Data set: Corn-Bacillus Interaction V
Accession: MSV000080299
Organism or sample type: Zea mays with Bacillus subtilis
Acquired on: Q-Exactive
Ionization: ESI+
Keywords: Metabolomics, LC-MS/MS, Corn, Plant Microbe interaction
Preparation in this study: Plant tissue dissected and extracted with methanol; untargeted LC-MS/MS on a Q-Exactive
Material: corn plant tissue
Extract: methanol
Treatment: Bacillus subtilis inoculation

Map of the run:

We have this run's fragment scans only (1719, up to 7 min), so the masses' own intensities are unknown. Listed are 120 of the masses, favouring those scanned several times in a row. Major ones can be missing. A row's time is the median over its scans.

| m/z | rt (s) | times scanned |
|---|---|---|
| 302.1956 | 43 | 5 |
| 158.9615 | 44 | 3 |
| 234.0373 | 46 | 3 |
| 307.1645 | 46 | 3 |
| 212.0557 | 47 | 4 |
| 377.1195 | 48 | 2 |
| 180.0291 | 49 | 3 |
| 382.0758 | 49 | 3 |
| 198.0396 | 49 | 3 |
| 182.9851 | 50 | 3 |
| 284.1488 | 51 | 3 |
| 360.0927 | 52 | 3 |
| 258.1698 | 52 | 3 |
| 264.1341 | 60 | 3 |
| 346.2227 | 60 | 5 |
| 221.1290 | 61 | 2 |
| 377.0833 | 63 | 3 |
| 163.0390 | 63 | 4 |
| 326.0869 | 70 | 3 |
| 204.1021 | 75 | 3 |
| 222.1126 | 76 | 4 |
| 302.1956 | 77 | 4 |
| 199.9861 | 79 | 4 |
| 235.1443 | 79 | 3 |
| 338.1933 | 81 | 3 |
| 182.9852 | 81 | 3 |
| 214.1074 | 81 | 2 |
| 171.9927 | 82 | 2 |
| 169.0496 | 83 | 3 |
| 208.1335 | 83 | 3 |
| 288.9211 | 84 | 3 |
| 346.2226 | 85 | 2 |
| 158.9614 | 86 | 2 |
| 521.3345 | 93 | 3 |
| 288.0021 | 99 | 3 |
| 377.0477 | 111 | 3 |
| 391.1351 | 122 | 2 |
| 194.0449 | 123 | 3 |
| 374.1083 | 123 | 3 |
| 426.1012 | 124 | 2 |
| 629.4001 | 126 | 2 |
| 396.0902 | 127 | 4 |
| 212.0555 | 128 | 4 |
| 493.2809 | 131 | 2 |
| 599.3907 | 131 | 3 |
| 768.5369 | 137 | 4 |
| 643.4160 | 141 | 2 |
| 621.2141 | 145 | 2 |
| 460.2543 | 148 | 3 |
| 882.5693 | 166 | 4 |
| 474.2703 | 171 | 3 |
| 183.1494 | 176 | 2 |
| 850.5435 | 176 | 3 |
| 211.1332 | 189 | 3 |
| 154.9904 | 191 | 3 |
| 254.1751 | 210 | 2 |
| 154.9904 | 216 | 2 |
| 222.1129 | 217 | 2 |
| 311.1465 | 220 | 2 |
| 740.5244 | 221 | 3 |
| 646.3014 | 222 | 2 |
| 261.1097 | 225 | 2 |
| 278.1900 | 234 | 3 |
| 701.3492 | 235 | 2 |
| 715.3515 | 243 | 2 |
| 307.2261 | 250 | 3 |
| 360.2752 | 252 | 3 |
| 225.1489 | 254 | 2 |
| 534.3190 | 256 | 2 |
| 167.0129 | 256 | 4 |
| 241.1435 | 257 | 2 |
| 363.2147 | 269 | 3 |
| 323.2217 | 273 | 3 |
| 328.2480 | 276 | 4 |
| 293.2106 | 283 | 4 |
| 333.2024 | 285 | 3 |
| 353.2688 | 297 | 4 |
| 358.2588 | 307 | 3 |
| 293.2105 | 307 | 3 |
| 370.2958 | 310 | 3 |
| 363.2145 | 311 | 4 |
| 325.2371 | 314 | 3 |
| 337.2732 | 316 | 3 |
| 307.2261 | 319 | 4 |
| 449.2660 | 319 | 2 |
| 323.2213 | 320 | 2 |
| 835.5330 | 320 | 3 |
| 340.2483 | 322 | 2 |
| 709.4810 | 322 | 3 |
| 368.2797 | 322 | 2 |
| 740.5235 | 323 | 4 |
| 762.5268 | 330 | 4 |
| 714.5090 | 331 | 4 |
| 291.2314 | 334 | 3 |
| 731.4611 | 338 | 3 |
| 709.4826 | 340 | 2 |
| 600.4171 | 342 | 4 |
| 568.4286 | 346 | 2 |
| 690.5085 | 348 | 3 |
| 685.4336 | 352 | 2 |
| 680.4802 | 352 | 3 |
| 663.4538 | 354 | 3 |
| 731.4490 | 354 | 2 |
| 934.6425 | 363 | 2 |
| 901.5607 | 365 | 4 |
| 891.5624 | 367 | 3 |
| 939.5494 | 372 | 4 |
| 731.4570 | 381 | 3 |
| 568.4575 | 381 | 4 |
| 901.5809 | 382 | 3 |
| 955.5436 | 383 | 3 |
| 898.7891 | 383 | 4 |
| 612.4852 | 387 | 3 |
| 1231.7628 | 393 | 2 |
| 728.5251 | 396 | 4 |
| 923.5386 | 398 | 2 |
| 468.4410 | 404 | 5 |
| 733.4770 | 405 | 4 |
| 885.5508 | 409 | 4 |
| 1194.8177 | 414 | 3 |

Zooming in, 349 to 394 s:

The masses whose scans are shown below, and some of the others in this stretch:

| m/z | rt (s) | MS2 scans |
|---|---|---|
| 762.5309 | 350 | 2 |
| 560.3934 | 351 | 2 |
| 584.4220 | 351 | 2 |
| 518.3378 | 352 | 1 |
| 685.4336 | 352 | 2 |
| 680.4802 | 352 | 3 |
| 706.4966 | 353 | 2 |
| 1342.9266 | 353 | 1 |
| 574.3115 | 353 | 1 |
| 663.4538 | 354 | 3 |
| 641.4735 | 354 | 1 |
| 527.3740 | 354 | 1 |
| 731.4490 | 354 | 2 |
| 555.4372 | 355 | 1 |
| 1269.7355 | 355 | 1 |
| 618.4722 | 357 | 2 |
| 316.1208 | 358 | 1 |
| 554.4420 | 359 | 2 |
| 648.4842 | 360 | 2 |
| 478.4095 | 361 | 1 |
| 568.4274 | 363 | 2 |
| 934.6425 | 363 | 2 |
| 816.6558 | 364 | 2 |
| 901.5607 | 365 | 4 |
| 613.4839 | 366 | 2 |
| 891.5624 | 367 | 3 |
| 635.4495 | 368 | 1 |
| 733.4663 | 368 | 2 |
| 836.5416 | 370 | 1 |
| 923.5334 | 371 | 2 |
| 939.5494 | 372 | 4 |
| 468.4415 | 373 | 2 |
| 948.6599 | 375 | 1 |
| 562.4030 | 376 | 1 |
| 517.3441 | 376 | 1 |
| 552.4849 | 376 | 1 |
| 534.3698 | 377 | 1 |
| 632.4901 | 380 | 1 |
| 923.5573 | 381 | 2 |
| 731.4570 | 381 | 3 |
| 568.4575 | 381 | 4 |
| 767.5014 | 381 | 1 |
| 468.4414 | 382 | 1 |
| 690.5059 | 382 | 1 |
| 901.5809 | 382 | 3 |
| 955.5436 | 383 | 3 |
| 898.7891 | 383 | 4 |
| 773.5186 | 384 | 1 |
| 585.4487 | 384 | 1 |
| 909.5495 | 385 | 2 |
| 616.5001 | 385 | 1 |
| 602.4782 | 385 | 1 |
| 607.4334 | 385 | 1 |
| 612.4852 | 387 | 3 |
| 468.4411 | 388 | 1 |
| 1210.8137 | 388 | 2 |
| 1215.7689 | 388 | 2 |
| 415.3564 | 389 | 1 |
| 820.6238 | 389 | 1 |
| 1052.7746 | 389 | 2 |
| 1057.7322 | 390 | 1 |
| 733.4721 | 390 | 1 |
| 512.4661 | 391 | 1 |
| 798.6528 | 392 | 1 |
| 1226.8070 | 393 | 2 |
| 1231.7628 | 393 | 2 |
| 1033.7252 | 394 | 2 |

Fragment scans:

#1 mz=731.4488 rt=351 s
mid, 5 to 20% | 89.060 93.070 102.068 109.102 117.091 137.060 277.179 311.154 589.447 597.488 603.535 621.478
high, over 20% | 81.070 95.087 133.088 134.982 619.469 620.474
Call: Fragments with one fitting formula: 117.091 C6H13O2+, 93.070 C7H9+, 89.060 C4H9O2+, 81.070 C6H9+. Possible markers: 89.060 (polyethylene glycol unit).

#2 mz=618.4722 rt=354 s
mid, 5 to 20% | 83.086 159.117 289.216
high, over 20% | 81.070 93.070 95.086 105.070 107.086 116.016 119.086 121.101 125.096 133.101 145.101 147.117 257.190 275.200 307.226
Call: Fragments with one fitting formula: 159.117 C12H15+, 147.117 C11H15+, 145.101 C11H13+, 133.101 C10H13+, 125.096 C8H13O+, 121.101 C9H13+, 119.086 C9H11+, 107.086 C8H11+, 105.070 C8H9+, 95.086 C7H11+, 93.070 C7H9+, 83.086 C6H11+, 81.070 C6H9+.

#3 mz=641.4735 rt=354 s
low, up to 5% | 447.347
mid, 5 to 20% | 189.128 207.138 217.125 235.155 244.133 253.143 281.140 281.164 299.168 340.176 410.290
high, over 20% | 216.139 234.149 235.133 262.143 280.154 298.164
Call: Best ion formula, uncertain: C35H65N2O8+.
Annotated peaks: 447.347 C28H47O4+ (loss of C7H18N2O4); 410.290 C23H40NO5+; 340.176 C17H26NO6+; 298.164 C15H24NO5+; 281.164 C18H21N2O+; 281.140 C15H21O5+; 280.154 C15H22NO4+; 262.143 C15H20NO3+; 253.143 C14H21O4+; 244.133 C15H18NO2+; 235.133 C14H19O3+; 234.149 C14H20NO2+; 216.139 C14H18NO+; 207.138 C13H19O2+; 189.128 C13H17O+

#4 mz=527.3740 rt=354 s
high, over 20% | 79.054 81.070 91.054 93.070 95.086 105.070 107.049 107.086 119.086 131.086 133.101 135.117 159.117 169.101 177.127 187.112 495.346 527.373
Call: Composition C33H51O5+; not identified further.
Annotated peaks: 527.373 C33H51O5+ (precursor); 495.346 C32H47O4+ (loss of CH4O); 187.112 C13H15O+; 177.127 C12H17O+; 169.101 C13H13+; 159.117 C12H15+; 135.117 C10H15+; 133.101 C10H13+; 131.086 C10H11+; 119.086 C9H11+; 107.086 C8H11+; 107.049 C7H7O+; 105.070 C8H9+; 95.086 C7H11+; 93.070 C7H9+; 91.054 C7H7+; 81.070 C6H9+; 79.054 C6H7+

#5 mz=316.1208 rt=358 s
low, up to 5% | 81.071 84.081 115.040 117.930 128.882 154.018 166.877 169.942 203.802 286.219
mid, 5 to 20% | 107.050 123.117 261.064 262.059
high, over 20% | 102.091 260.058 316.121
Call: [M+H]+ of C17H18ClN3O: Bumetrizole, Cc1cc(-n2nc3ccc(Cl)cc3n2)c(O)c(C(C)(C)C)c1, or an isomer much like it. Likely class: Azoles.
Annotated peaks: 316.121 C17H19ClN3O+ (precursor); 260.058 C13H11ClN3O+ (loss of C4H8); 107.050 C7H7O+; 102.091 C5H12NO+; 84.081 C5H10N+; 81.071 C6H9+
Candidates for C17H18ClN3O [M+H]+, with the chance of each: Bumetrizole, Cc1cc(-n2nc3ccc(Cl)cc3n2)c(O)c(C(C)(C)C)c1 (0.49); other (0.51)

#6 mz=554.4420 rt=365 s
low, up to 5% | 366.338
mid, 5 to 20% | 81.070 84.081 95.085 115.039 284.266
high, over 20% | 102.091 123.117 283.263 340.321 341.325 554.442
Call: Composition C32H60NO6+; not identified further. Likely class: Fatty Acyls.
Annotated peaks: 554.442 C32H60NO6+ (precursor); 366.338 C23H44NO2+ (loss of C9H16O4); 340.321 C21H42NO2+; 283.263 C18H35O2+; 115.039 C5H7O3+; 102.091 C5H12NO+; 95.085 C7H11+; 84.081 C5H10N+; 81.070 C6H9+

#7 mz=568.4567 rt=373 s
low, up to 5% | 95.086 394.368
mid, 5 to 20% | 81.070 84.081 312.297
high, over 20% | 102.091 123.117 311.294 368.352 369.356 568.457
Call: C33H62NO6+; most likely C33H61NO6 as [M+H]+. No structure assigned. Likely class: Fatty Acyls.
Annotated peaks: 568.457 C33H62NO6+ (precursor); 394.368 C25H48NO2+ (loss of C8H14O4); 368.352 C23H46NO2+; 311.294 C20H39O2+; 102.091 C5H12NO+; 95.086 C7H11+; 84.081 C5H10N+; 81.070 C6H9+
Candidates for C33H61NO6 [M+H]+, with the chance of each: CCCCCCCCCCCCCCCCCC(=O)OCCN1C(C)(C)CC(OC(=O)CCC(=O)O)CC1(C)C (in silico) (0.22); other (0.78)

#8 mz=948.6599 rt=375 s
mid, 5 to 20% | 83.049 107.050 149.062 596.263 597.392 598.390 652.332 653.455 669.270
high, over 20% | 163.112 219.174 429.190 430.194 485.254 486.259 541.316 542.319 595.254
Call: Fragments with one fitting formula: 163.112 C11H15O+, 83.049 C5H7O+.

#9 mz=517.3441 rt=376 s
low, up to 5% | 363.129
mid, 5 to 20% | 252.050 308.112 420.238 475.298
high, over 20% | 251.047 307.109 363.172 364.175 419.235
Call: C31H50O4P+; most likely C31H49O4P as [M+H]+. No structure assigned. Likely class: Organic phosphoric acids and derivatives.
Annotated peaks: 475.298 C28H44O4P+ (loss of C3H6); 419.235 C24H36O4P+ (loss of C7H14); 363.172 C20H28O4P+ (loss of C11H22); 307.109 C16H20O4P+; 251.047 C12H12O4P+
Candidates for C31H49O4P [M+H]+, with the chance of each: CC(C)OP(=O)(Oc1ccc(C(C)(C)C)cc1C(C)(C)C)Oc1ccc(C(C)(C)C)cc1C(C)(C)C (in silico) (0.14); CCCOP(=O)(Oc1ccc(C(C)(C)C)cc1C(C)(C)C)Oc1ccc(C(C)(C)C)cc1C(C)(C)C (in silico) (0.06); other (0.80)

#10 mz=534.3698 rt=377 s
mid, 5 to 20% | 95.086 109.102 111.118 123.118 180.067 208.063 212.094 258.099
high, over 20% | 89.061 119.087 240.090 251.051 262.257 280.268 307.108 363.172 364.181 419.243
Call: Appears at about the same time as scan 9, and the two masses fit one molecule, C31H49O4P, as [M+H]+ there and [M+NH4]+ here. That would make the ion C31H53NO4P+.
Annotated peaks: 364.181 C20H29O4P+•; 363.172 C20H28O4P+ (loss of C11H25N); 307.108 C16H20O4P+; 240.090 C12H17O3P+•; 111.118 C8H15+; 109.102 C8H13+; 95.086 C7H11+

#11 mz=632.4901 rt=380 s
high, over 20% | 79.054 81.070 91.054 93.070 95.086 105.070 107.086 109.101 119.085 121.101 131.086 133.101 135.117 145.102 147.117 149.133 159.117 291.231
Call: Best formula C38H65NO6 as [M+H]+; not identified further.
Annotated peaks: 291.231 C19H31O2+; 159.117 C12H15+; 149.133 C11H17+; 147.117 C11H15+; 145.102 C11H13+; 135.117 C10H15+; 133.101 C10H13+; 131.086 C10H11+; 121.101 C9H13+; 119.085 C9H11+; 109.101 C8H13+; 107.086 C8H11+; 105.070 C8H9+; 95.086 C7H11+; 93.070 C7H9+; 91.054 C7H7+; 81.070 C6H9+; 79.054 C6H7+

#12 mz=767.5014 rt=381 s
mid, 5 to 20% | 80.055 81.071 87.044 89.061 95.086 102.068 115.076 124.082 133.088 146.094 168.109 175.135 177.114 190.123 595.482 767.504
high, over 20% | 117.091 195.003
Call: Fragments with one fitting formula: 117.091 C6H13O2+, 87.044 C4H7O2+.

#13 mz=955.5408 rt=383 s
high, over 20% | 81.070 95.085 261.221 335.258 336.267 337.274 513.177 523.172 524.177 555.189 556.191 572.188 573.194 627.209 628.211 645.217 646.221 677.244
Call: Fragments with one fitting formula: 95.085 C7H11+, 81.070 C6H9+.

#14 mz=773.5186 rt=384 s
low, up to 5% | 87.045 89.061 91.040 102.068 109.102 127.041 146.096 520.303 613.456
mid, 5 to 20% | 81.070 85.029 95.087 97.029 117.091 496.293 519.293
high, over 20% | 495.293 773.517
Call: Best ion formula, uncertain: C45H73O10+.
Annotated peaks: 773.517 C45H73O10+ (precursor); 520.303 C29H44O8+•; 519.293 C29H43O8+; 495.293 C27H43O8+; 117.091 C6H13O2+; 109.102 C8H13+; 95.087 C7H11+; 91.040 C3H7O3+; 87.045 C4H7O2+; 85.029 C4H5O2+; 81.070 C6H9+
Candidates for C45H74O11 [M+H-H2O]+, with the chance of each: oligomycin A, CCC1C=CC=CCC(C)C(O)C(C)(O)C(=O)C(C)C(O)C(C)C(=O)C(C)C(O)C(C)C=CC(=O)OC2C(C)C(CC1)OC1(CCC(C)C(CC(C)O)O1)C2C (0.26); other (0.74)

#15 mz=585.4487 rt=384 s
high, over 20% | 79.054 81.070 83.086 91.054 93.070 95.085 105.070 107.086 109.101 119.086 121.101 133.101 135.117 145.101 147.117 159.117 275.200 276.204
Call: Best ion formula, uncertain: C37H61O5+.
Annotated peaks: 275.200 C18H27O2+; 159.117 C12H15+; 147.117 C11H15+; 145.101 C11H13+; 135.117 C10H15+; 133.101 C10H13+; 121.101 C9H13+; 119.086 C9H11+; 109.101 C8H13+; 107.086 C8H11+; 105.070 C8H9+; 95.085 C7H11+; 93.070 C7H9+; 91.054 C7H7+; 83.086 C6H11+; 81.070 C6H9+; 79.054 C6H7+

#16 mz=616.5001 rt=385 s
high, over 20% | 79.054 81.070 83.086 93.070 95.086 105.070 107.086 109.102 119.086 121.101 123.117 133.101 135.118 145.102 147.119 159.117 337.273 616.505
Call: Best ion formula, uncertain: C39H67O5+.

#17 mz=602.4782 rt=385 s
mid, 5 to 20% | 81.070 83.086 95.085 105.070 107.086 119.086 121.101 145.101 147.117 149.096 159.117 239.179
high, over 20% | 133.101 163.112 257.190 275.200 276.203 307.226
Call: Best ion formula, uncertain: C37H64NO5+.
Annotated peaks: 307.226 C19H31O3+; 275.200 C18H27O2+; 257.190 C18H25O+; 239.179 C18H23+; 163.112 C11H15O+; 159.117 C12H15+; 149.096 C10H13O+; 147.117 C11H15+; 145.101 C11H13+; 133.101 C10H13+; 121.101 C9H13+; 119.086 C9H11+; 107.086 C8H11+; 105.070 C8H9+; 95.085 C7H11+; 83.086 C6H11+; 81.070 C6H9+

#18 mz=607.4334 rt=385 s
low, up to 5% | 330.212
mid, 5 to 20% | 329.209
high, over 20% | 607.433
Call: Best ion formula, uncertain: C37H60NaO5+.
Annotated peaks: 607.433 C37H60NaO5+ (precursor); 329.209 C19H30NaO3+

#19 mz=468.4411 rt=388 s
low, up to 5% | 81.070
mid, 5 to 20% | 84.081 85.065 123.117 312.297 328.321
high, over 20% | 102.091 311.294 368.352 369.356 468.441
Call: [M+H]+ of C29H57NO3; a weak lead is CCCCCCCCCCCCCCCCCC(=O)OCCN1C(C)(C)CC(O)CC1(C)C or something close to it.
Annotated peaks: 468.441 C29H58NO3+ (precursor); 368.352 C23H46NO2+ (loss of C6H12O); 328.321 C20H42NO2+ (loss of C9H16O); 311.294 C20H39O2+ (loss of C9H19NO); 102.091 C5H12NO+; 85.065 C5H9O+; 84.081 C5H10N+; 81.070 C6H9+

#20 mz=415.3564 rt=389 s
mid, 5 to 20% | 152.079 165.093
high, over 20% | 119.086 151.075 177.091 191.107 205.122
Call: Best ion formula, uncertain: C28H47O2+. Likely class: Prenol lipids.
Annotated peaks: 205.122 C13H17O2+; 191.107 C12H15O2+; 177.091 C11H13O2+; 151.075 C9H11O2+; 119.086 C9H11+
Candidates for C28H46O2 [M+H]+, with the chance of each: CC(C)=CCCC(C)CCCC(C)CCCC1(C)CCc2cc(O)c(C)c(C)c2O1 (0.28); CC(C)=CCCC(C)CCCC(C)CCCC1(C)CCc2c(C)c(O)cc(C)c2O1 (0.13); other (0.59)

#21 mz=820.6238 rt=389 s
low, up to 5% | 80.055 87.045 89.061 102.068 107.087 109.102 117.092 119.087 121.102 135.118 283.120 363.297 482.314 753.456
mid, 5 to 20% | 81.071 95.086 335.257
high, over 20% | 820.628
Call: Fragments with one fitting formula: 95.086 C7H11+, 87.045 C4H7O2+.

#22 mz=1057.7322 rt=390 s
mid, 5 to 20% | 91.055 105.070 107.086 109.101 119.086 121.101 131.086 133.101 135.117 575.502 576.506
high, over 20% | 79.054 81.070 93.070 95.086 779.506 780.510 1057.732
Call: Fragments with one fitting formula: 135.117 C10H15+, 133.101 C10H13+, 131.086 C10H11+, 121.101 C9H13+, 119.086 C9H11+, 109.101 C8H13+, 107.086 C8H11+, 105.070 C8H9+, 95.086 C7H11+, 93.070 C7H9+, 81.070 C6H9+, 79.054 C6H7+.

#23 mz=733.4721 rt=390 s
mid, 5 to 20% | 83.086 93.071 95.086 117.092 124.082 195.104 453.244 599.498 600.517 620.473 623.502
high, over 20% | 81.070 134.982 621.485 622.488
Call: Fragments with one fitting formula: 83.086 C6H11+, 81.070 C6H9+.

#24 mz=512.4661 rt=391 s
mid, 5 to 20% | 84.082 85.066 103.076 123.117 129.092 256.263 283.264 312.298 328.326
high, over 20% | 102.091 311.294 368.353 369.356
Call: Composition C31H62NO4+; not identified further. Likely class: Fatty Acyls.
Annotated peaks: 368.353 C23H46NO2+ (loss of C8H16O2); 311.294 C20H39O2+; 283.264 C18H35O2+; 256.263 C16H34NO+; 102.091 C5H12NO+; 85.066 C5H9O+; 84.082 C5H10N+

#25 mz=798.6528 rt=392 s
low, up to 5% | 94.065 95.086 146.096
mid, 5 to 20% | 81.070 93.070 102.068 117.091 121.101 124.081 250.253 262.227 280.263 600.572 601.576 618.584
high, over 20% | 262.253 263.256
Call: Fragments with one fitting formula: 121.101 C9H13+, 117.091 C6H13O2+, 93.070 C7H9+, 81.070 C6H9+.

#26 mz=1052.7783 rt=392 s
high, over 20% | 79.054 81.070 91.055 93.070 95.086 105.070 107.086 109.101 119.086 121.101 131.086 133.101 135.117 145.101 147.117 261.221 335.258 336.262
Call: Fragments with one fitting formula: 147.117 C11H15+, 145.101 C11H13+, 135.117 C10H15+, 133.101 C10H13+, 131.086 C10H11+, 121.101 C9H13+, 119.086 C9H11+, 109.101 C8H13+, 107.086 C8H11+, 105.070 C8H9+, 95.086 C7H11+, 93.070 C7H9+, 81.070 C6H9+, 79.054 C6H7+.

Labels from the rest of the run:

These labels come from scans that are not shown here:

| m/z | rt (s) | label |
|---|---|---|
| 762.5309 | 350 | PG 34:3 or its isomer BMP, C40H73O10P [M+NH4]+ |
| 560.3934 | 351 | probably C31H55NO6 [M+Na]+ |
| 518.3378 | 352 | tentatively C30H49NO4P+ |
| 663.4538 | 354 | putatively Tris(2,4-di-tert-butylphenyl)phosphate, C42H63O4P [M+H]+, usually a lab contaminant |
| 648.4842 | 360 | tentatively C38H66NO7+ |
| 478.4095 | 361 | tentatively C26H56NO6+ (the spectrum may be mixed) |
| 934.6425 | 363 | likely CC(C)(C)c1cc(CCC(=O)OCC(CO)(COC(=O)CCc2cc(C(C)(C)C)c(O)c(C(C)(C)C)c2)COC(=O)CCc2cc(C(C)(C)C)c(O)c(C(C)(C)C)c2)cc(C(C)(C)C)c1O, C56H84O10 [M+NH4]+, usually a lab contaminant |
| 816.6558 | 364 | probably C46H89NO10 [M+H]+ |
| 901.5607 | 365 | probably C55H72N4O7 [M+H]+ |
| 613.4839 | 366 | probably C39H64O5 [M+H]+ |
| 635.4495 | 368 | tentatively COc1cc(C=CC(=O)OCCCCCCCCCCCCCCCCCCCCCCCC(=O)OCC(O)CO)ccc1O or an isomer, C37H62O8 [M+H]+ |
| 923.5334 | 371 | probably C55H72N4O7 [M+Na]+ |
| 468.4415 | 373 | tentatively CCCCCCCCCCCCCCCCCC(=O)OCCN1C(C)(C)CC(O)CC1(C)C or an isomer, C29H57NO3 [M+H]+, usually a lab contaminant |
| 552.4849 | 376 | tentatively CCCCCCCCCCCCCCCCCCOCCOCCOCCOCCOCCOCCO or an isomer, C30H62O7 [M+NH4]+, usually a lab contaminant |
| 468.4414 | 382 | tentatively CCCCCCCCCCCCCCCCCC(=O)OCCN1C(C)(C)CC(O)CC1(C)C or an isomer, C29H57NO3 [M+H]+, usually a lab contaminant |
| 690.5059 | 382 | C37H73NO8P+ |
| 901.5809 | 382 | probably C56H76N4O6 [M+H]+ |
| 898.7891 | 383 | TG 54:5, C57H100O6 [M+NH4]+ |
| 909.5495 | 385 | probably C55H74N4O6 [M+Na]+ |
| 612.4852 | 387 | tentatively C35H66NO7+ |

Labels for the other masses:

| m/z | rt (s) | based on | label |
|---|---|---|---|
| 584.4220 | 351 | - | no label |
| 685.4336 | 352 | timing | probably [M+Na]+ of the molecule that gives 663.4538 (putatively Tris(2,4-di-tert-butylphenyl)phosphate), usually a lab contaminant |
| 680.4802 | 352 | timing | probably [M+NH4]+ of the molecule that gives 663.4538 (putatively Tris(2,4-di-tert-butylphenyl)phosphate), usually a lab contaminant |
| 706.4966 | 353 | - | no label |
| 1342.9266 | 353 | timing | probably [2M+NH4]+ of the molecule that gives 663.4538 (putatively Tris(2,4-di-tert-butylphenyl)phosphate), usually a lab contaminant |
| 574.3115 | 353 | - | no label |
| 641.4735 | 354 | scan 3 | tentatively C35H65N2O8+ |
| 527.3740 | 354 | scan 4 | C33H51O5+ |
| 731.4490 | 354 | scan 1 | no label |
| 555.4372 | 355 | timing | probably [M+NH4]+ of the molecule that gives 560.3934 (C31H55NO6) |
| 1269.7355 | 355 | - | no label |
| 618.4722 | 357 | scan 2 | no label |
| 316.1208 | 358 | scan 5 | Bumetrizole or an isomer, C17H18ClN3O [M+H]+, usually a lab contaminant |
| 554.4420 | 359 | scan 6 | C32H60NO6+ |
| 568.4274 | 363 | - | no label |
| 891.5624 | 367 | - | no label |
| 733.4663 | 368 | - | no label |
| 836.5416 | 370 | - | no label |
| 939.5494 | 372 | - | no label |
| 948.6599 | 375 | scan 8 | no label |
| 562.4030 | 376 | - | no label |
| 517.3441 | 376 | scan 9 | probably C31H49O4P [M+H]+ |
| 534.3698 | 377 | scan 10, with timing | probably [M+NH4]+ of the molecule that gives 517.3441 (C31H49O4P) |
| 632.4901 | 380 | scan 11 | probably C38H65NO6 [M+H]+ |
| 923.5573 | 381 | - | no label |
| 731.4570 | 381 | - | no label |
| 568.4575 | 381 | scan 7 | probably C33H61NO6 [M+H]+ |
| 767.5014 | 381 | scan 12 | no label |
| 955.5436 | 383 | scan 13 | no label |
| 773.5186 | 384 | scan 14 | tentatively C45H73O10+ |
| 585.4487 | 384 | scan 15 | tentatively C37H61O5+ |
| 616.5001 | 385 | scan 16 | perhaps an isotope peak of C39H67O5+ |
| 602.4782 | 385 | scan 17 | tentatively C37H64NO5+ |
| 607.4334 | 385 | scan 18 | tentatively C37H60NaO5+ |
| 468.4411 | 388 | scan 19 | tentatively CCCCCCCCCCCCCCCCCC(=O)OCCN1C(C)(C)CC(O)CC1(C)C or an isomer, C29H57NO3 [M+H]+, usually a lab contaminant |
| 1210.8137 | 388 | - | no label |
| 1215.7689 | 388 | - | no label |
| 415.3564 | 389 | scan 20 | tentatively C28H47O2+ |
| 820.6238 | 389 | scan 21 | no label |
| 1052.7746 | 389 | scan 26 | no label |
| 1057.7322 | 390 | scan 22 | no label |
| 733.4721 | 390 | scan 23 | no label |
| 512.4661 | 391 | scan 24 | C31H62NO4+ |
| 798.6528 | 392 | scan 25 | no label |
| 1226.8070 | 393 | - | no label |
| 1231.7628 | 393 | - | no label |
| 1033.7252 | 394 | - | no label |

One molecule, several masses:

- At 351 s, 2 masses probably come from one molecule, C31H55NO6: 560.3934 [M+Na]+ and 555.4372 [M+NH4]+.
- At 354 s, 4 masses probably come from one molecule, putatively Tris(2,4-di-tert-butylphenyl)phosphate (C42H63O4P), usually a lab contaminant: 663.4538 [M+H]+, 685.4336 [M+Na]+, 680.4802 [M+NH4]+ and 1342.9266 [2M+NH4]+.
- At 376 s, 2 masses probably come from one molecule, C31H49O4P: 517.3441 [M+H]+ and 534.3698 [M+NH4]+.